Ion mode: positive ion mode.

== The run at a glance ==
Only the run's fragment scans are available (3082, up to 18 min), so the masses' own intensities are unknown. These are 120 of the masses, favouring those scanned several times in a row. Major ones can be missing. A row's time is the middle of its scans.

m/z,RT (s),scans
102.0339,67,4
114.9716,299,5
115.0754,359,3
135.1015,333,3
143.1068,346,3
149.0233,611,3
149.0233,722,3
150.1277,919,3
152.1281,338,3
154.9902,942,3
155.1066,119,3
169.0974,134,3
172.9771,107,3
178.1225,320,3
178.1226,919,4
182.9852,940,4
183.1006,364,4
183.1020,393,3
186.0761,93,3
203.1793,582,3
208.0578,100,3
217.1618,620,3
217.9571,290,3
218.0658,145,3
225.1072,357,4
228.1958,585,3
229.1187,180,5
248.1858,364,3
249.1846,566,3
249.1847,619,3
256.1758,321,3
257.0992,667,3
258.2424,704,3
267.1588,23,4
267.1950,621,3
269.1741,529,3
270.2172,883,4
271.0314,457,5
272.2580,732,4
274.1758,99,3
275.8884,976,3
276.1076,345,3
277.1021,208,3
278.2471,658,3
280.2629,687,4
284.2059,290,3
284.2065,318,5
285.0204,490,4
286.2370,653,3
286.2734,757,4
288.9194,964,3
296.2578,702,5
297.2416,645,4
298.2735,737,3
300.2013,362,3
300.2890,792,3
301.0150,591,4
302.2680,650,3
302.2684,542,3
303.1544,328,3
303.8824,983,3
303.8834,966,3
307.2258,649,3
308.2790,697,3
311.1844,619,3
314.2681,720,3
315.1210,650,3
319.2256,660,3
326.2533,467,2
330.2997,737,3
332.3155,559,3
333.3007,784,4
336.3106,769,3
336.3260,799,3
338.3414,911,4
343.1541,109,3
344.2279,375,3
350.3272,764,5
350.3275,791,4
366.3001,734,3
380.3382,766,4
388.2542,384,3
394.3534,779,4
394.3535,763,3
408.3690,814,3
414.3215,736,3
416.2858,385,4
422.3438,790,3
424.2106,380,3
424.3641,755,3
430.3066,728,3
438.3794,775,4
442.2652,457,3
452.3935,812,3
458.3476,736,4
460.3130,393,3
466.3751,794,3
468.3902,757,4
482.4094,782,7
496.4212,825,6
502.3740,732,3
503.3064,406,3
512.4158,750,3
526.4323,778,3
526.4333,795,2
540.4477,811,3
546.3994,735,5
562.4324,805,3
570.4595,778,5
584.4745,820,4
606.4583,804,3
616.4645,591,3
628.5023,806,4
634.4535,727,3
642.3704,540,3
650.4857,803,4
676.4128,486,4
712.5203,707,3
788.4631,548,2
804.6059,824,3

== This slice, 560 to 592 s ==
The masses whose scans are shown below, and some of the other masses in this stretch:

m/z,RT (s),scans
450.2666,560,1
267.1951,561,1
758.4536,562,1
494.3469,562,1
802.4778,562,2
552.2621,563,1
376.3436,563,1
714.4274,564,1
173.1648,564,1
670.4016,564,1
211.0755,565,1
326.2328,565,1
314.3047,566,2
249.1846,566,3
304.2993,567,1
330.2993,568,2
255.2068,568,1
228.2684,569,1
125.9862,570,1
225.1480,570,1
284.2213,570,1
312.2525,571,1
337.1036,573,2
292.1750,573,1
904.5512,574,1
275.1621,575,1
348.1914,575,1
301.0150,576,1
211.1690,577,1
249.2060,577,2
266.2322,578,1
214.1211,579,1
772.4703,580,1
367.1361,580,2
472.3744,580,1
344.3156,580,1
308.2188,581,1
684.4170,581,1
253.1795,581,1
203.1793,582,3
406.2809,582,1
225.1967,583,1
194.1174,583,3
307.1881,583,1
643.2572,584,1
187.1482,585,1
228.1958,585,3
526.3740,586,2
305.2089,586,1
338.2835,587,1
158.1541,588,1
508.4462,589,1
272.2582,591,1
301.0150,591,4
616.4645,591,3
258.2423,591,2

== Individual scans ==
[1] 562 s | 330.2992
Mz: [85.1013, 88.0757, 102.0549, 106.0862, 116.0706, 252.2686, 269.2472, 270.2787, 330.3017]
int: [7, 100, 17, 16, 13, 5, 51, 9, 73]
[M+H]+ of C19H39NO3; a weak lead is N,N-bis(2-hydroxyethyl)pentadecanamide, CCCCCCCCCCCCCCC(=O)N(CCO)CCO or something close to it. Estimated probability 0.51.
Fragment ions: 85.1013 C6H13+; 88.0757 C4H10NO+; 102.0549 C4H8NO2+; 106.0862 C4H12NO2+; 116.0706 C5H10NO2+; 252.2686 C17H34N+ (loss of C2H6O3); 269.2472 C17H33O2+ (loss of C2H7NO); 270.2787 C17H36NO+ (loss of C2H4O2); 330.3017 precursor

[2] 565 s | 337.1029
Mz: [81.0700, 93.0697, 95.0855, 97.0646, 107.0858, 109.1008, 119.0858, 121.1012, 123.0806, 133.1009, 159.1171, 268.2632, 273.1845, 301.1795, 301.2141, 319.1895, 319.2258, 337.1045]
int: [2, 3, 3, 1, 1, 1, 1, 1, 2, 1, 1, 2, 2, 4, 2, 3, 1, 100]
Ion formula probably C18H18NaO5+. A better scan would help confirm this. Estimated probability 0.82.
Fragment ions: 81.0700 C6H9+; 93.0697 C7H9+; 95.0855 C7H11+; 97.0646 C6H9O+; 107.0858 C8H11+; 109.1008 C8H13+; 119.0858 C9H11+; 121.1012 C9H13+; 123.0806 C8H11O+; 133.1009 C10H13+; 159.1171 C12H15+; 337.1045 precursor
Ranked candidates for C18H18O5 [M+Na]+: COc1cc(O)c(C(=O)C=Cc2ccccc2OC)c(OC)c1: 0.10; 2'-hydroxy-2,5,6'-trimethoxychalcone, COc1ccc(OC)c(C=CC(=O)c2c(O)cccc2OC)c1: 0.04; other: 0.86

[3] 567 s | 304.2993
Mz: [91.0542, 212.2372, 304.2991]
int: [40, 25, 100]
Benzododecinium, CCCCCCCCCCCC[N+](C)(C)Cc1ccccc1 or a close isomer (C21H38N, [M]+). Estimated probability 0.96. Class: Benzene and substituted derivatives.
Fragment ions: 91.0542 C7H7+; 212.2372 C14H30N+ (loss of C7H8); 304.2991 precursor
Ranked candidates for C21H38N [M]+: Benzododecinium, CCCCCCCCCCCC[N+](C)(C)Cc1ccccc1: 0.48; other: 0.52

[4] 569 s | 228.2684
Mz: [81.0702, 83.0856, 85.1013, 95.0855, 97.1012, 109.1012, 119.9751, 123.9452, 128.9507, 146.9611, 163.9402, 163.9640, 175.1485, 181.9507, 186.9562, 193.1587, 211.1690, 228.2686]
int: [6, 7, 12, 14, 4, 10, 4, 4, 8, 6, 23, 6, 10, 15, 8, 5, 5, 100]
Ion formula probably C15H34N+.

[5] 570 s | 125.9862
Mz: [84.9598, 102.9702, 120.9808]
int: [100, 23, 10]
Likely calcium adduct ion: CaC3H4NO2+. Estimated probability 0.65.

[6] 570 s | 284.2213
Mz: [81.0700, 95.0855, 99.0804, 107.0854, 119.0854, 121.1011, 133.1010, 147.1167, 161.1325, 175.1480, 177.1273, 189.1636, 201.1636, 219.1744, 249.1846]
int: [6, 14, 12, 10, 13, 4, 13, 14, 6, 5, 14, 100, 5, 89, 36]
Likely formula C16H26O3 ([M+NH4]+, ion C16H30NO3+). Estimated probability 0.88.
Fragment ions: 81.0700 C6H9+; 95.0855 C7H11+; 99.0804 C6H11O+; 107.0854 C8H11+; 119.0854 C9H11+; 121.1011 C9H13+; 133.1010 C10H13+; 147.1167 C11H15+; 175.1480 C13H19+; 189.1636 C14H21+; 201.1636 C15H21+; 219.1744 C15H23O+; 249.1846 C16H25O2+ (loss of H2O + NH3)

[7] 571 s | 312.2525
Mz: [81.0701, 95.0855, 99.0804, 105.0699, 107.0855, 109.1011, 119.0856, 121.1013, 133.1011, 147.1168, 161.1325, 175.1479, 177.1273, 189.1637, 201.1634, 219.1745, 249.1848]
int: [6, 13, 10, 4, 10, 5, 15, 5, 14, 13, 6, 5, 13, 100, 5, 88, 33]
Formula candidates: C18H34NO3+ 0.77. Under C18H34NO3+: fragments: 249.1848 C16H25O2+, 219.1745 C15H23O+, 201.1634 C15H21+, 161.1325 C12H17+, 147.1168 C11H15+, 133.1011 C10H13+, 121.1013 C9H13+, 119.0856 C9H11+, 109.1011 C8H13+, 107.0855 C8H11+, 105.0699 C8H9+, 99.0804 C6H11O+, 95.0855 C7H11+, 81.0701 C6H9+. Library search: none.

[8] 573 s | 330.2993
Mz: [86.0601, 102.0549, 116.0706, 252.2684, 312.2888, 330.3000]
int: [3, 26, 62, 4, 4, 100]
[M+H]+ of C19H39NO3; a weak lead is CCCCCCCCCCCCCCCNC(C(=O)O)C(C)O or something close to it. Estimated probability 0.52.
Fragment ions: 86.0601 C4H8NO+; 102.0549 C4H8NO2+; 116.0706 C5H10NO2+; 252.2684 C17H34N+ (loss of C2H6O3); 312.2888 C19H38NO2+ (loss of H2O); 330.3000 precursor

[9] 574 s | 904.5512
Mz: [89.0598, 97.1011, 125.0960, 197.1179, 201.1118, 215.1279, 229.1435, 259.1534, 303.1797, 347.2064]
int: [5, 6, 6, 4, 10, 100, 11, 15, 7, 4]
Ion formula probably C42H82NO19+. Estimated probability 0.54.
Fragment ions: 89.0598 C4H9O2+; 97.1011 C7H13+; 125.0960 C8H13O+; 197.1179 C11H17O3+; 201.1118 C10H17O4+; 215.1279 C11H19O4+; 229.1435 C12H21O4+; 259.1534 C13H23O5+; 303.1797 C15H27O6+; 347.2064 C17H31O7+
Ranked candidates for C42H78O19 [M+NH4]+: O=C(O)CCCCCCCC(=O)OCCOCCOCCOCCOCCOCCOCCOCCOCCOCCOCCOCCOC(=O)CCCCCCCC(=O)O (in silico): 0.13; other: 0.87

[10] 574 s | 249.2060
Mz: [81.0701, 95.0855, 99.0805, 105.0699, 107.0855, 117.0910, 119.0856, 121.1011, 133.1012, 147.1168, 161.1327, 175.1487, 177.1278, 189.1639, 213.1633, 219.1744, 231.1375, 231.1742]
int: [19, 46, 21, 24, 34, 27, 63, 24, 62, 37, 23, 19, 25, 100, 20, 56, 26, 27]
Ion formula probably C13H29O4+. A better scan would help confirm this.

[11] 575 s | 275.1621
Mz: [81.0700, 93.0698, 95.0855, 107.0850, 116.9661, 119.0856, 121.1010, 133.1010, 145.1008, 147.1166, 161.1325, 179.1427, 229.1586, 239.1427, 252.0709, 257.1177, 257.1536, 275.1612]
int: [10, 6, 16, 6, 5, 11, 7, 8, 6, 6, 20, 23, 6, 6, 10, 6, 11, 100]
Ion formula probably C15H24NaO3+. Estimated probability 0.59.
Fragment ions: 81.0700 C6H9+; 93.0698 C7H9+; 95.0855 C7H11+; 107.0850 C8H11+; 119.0856 C9H11+; 121.1010 C9H13+; 133.1010 C10H13+; 145.1008 C11H13+; 147.1166 C11H15+; 161.1325 C12H17+; 179.1427 C12H19O+ (loss of C3H5NaO2); 275.1612 precursor

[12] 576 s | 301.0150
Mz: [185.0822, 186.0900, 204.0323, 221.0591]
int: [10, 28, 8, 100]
Mass differences fit SO3 to 221.0591. Formula candidates: C10H10ClN4O3S+ 0.25. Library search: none.

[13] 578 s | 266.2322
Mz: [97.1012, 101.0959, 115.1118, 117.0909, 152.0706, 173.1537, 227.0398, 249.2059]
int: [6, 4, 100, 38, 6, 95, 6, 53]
Likely Tri(propylene glycol) butyl ether, CCCCOCC(C)OCC(C)OCC(C)O (C13H28O4, [M+NH4]+). Estimated probability 0.71. Class: Organooxygen compounds.
Fragment ions: 97.1012 C7H13+; 101.0959 C6H13O+; 115.1118 C7H15O+ (*C(C)COCCCC); 117.0909 C6H13O2+ (*CC(C)OCC(C)O); 173.1537 C10H21O2+ (*C(C)COC(C)COCCCC); 249.2059 C13H29O4+ (loss of NH3)
Ranked candidates for C13H28O4 [M+NH4]+: Tri(propylene glycol) butyl ether, CCCCOCC(C)OCC(C)OCC(C)O: 0.71; 3-[3-(3-butoxypropoxy)propoxy]propan-1-ol, CCCCOCCCOCCCOCCCO: 0.08; other: 0.21

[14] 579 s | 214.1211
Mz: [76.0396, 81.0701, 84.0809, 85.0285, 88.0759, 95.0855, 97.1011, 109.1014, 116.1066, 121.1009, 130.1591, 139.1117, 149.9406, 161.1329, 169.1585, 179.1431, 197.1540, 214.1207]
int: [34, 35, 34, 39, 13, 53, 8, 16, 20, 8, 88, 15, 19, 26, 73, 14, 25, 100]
Low-mass fragments fit 161.1329 C12H17+, 130.1591 C8H20N+, 121.1009 C9H13+, 109.1014 C8H13+, 97.1011 C7H13+, 95.0855 C7H11+, 88.0759 C4H10NO+, 84.0809 C5H10N+, 81.0701 C6H9+. No confident formula. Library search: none.

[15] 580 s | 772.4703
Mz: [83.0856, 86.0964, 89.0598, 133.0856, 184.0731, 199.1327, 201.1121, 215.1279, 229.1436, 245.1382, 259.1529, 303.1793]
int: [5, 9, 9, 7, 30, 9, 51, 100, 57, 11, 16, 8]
Low-mass fragments fit 89.0598 C4H9O2+, 86.0964 C5H12N+, 83.0856 C6H11+. No confident formula. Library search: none.

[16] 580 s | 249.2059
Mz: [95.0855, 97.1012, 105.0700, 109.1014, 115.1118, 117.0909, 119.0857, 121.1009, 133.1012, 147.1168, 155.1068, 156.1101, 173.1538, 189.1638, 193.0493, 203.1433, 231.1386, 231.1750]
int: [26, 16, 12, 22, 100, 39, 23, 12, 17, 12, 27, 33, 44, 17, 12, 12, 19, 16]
Comes out with scan 13, and the two masses fit one molecule, C13H28O4, as [M+NH4]+ there and [M+H]+ here. The ion is then C13H29O4+.
Fragment ions: 95.0855 C7H11+; 97.1012 C7H13+; 105.0700 C8H9+; 109.1014 C8H13+; 115.1118 C7H15O+; 117.0909 C6H13O2+; 119.0857 C9H11+; 121.1009 C9H13+; 133.1012 C10H13+; 147.1168 C11H15+; 173.1538 C10H21O2+ (loss of C3H8O2)

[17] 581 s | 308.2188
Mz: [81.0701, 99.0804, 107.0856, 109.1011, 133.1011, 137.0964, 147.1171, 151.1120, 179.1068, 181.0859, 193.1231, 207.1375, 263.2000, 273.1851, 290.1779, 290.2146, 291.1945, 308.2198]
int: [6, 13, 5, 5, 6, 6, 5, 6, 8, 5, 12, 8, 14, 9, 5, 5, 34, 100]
Ion formula probably C16H31NNaO3+. A better scan would help confirm this. Estimated probability 0.82.
Fragment ions: 81.0701 C6H9+; 99.0804 C6H11O+; 107.0856 C8H11+; 109.1011 C8H13+; 133.1011 C10H13+; 137.0964 C9H13O+; 147.1171 C11H15+; 151.1120 C10H15O+; 207.1375 C13H19O2+; 291.1945 C16H28NaO3+ (loss of NH3); 308.2198 precursor

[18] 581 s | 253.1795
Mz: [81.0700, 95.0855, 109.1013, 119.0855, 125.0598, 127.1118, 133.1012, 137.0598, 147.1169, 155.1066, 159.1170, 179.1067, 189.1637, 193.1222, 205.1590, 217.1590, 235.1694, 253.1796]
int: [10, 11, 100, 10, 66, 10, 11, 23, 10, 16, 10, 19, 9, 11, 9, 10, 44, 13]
Likely formula C15H24O3 ([M+H]+, ion C15H25O3+). Estimated probability 0.93.
Fragment ions: 81.0700 C6H9+; 95.0855 C7H11+; 109.1013 C8H13+; 119.0855 C9H11+; 125.0598 C7H9O2+; 127.1118 C8H15O+; 133.1012 C10H13+; 137.0598 C8H9O2+; 147.1169 C11H15+; 155.1066 C9H15O2+ (loss of C6H10O); 159.1170 C12H15+; 179.1067 C11H15O2+ (loss of C4H10O); 189.1637 C14H21+ (loss of CH2O2 + H2O); 193.1222 C12H17O2+ (loss of C3H8O); 205.1590 C14H21O+ (loss of CH4O2); 217.1590 C15H21O+ (loss of 2 H2O); 235.1694 C15H23O2+ (loss of H2O); 253.1796 precursor

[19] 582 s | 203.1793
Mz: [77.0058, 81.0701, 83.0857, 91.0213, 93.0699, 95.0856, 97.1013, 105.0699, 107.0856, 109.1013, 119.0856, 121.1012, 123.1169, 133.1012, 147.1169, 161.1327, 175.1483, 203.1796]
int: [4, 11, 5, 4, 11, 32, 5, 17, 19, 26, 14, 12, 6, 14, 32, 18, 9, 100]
Composition C15H23+; not identified further. May be an in-source fragment. Estimated probability 1.00.
Fragment ions: 81.0701 C6H9+; 83.0857 C6H11+; 93.0699 C7H9+; 95.0856 C7H11+; 97.1013 C7H13+; 105.0699 C8H9+ (loss of C7H14); 107.0856 C8H11+ (loss of C7H12); 109.1013 C8H13+ (loss of C7H10); 119.0856 C9H11+ (loss of C6H12); 121.1012 C9H13+ (loss of C6H10); 123.1169 C9H15+ (loss of C6H8); 133.1012 C10H13+ (loss of C5H10); 147.1169 C11H15+ (loss of C4H8); 161.1327 C12H17+ (loss of C3H6); 175.1483 C13H19+ (loss of C2H4); 203.1796 precursor

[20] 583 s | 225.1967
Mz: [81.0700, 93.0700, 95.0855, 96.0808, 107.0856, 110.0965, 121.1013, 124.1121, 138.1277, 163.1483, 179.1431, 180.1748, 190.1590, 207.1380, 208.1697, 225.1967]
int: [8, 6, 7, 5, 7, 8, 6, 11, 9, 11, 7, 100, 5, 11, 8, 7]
Likely formula C13H24N2O ([M+H]+, ion C13H25N2O+). Estimated probability 0.72.
Fragment ions: 81.0700 C6H9+; 93.0700 C7H9+; 95.0855 C7H11+; 96.0808 C6H10N+; 107.0856 C8H11+; 110.0965 C7H12N+; 121.1013 C9H13+; 124.1121 C8H14N+; 138.1277 C9H16N+ (loss of C4H9NO); 163.1483 C12H19+ (loss of CH6N2O); 179.1431 C12H19O+ (loss of CH6N2); 180.1748 C12H22N+ (loss of CH3NO); 190.1590 C13H20N+ (loss of H2O + NH3); 208.1697 C13H22NO+ (loss of NH3); 225.1967 precursor

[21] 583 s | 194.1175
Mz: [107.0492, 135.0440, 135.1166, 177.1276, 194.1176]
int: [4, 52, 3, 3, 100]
Composition C11H16NO2+; not identified further. Estimated probability 0.99.
Fragment ions: 107.0492 C7H7O+ (loss of C4H9NO); 135.0440 C8H7O2+ (loss of C3H9N); 135.1166 C10H15+ (loss of CHNO2); 194.1176 precursor

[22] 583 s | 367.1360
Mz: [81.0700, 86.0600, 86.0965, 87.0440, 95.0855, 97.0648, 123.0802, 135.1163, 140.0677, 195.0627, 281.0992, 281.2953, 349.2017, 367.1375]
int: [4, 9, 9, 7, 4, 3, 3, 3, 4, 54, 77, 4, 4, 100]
Low-mass fragments fit 95.0855 C7H11+, 87.0440 C4H7O2+, 86.0965 C5H12N+, 86.0600 C4H8NO+. No confident formula. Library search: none.

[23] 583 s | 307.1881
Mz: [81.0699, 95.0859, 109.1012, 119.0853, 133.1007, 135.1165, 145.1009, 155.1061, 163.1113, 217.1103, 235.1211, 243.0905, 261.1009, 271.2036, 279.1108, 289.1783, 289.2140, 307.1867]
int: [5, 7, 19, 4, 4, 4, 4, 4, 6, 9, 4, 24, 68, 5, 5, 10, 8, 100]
Mass differences fit H2O to 289.1783. Low-mass fragments fit 135.1165 C10H15+, 133.1007 C10H13+, 109.1012 C8H13+, 95.0859 C7H11+, 81.0699 C6H9+. No confident formula. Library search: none.

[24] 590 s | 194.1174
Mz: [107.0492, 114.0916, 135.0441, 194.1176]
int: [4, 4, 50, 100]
Composition C11H16NO2+; not identified further. Estimated probability 0.99.
Fragment ions: 107.0492 C7H7O+ (loss of C4H9NO); 114.0916 C6H12NO+ (loss of C5H4O); 135.0441 C8H7O2+ (loss of C3H9N); 194.1176 precursor

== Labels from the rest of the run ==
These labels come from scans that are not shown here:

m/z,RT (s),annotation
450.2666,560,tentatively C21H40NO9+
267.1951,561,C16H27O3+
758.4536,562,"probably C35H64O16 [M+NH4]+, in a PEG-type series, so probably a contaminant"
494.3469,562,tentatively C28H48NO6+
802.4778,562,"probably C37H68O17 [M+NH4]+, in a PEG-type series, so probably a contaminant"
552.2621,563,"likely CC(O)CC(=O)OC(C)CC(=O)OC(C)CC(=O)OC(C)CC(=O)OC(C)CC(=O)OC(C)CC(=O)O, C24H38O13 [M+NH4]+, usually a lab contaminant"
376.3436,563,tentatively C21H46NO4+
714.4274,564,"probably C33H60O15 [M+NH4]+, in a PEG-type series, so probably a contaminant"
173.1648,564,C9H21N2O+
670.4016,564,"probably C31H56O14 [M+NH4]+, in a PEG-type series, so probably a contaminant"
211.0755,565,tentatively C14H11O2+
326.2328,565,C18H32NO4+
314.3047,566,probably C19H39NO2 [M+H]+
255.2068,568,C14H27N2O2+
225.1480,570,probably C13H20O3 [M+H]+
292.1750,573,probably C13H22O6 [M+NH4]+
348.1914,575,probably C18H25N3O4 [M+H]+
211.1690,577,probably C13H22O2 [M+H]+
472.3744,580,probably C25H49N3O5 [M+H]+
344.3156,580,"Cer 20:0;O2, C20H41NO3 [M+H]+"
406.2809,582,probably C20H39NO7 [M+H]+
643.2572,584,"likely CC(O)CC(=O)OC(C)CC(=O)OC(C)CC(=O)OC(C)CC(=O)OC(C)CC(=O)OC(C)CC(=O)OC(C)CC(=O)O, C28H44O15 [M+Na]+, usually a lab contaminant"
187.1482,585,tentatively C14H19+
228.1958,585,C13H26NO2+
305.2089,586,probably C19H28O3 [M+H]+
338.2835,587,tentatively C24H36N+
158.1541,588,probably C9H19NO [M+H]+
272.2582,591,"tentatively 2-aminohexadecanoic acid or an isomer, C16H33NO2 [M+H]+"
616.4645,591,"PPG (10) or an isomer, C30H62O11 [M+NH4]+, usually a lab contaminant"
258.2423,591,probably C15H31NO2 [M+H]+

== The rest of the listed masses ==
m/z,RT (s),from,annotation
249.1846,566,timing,probably [M+H-H2O]+ of the molecule that gives 284.2213 (C16H26O3)
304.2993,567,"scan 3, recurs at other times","Benzododecinium or an isomer, C21H38N [M]+, usually a lab contaminant (perhaps background, or a peak's tail)"
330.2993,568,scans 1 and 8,"tentatively N,N-bis(2-hydroxyethyl)pentadecanamide or an isomer, C19H39NO3 [M+H]+, usually a lab contaminant"
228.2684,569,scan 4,tentatively C15H34N+
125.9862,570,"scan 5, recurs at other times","probably a calcium adduct ion (perhaps background, or a peak's tail)"
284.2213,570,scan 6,probably C16H26O3 [M+NH4]+
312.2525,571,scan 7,unlabelled
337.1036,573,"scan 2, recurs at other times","tentatively C18H18NaO5+ (perhaps background, or a peak's tail)"
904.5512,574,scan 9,tentatively C42H82NO19+
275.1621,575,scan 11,tentatively C15H24NaO3+
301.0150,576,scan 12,unlabelled
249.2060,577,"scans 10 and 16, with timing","probably [M+H]+ of the molecule that gives 266.2322 (likely Tri(propylene glycol) butyl ether), usually a lab contaminant"
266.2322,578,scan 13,"likely Tri(propylene glycol) butyl ether, C13H28O4 [M+NH4]+, usually a lab contaminant"
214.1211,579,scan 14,unlabelled
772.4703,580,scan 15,unlabelled
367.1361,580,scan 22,unlabelled
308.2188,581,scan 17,tentatively C16H31NNaO3+
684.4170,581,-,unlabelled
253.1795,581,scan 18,probably C15H24O3 [M+H]+
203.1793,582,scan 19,C15H23+
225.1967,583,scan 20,probably C13H24N2O [M+H]+
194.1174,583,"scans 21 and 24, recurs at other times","C11H16NO2+ (perhaps background, or a peak's tail)"
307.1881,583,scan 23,unlabelled
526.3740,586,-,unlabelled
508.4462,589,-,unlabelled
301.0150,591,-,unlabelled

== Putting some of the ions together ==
- At 570 s, 2 masses probably come from one molecule, C16H26O3: 284.2213 [M+NH4]+ and 249.1846 [M+H-H2O]+.
- At 578 s, 2 masses probably come from one molecule, likely Tri(propylene glycol) butyl ether (C13H28O4), usually a lab contaminant: 266.2322 [M+NH4]+ and 249.2060 [M+H]+.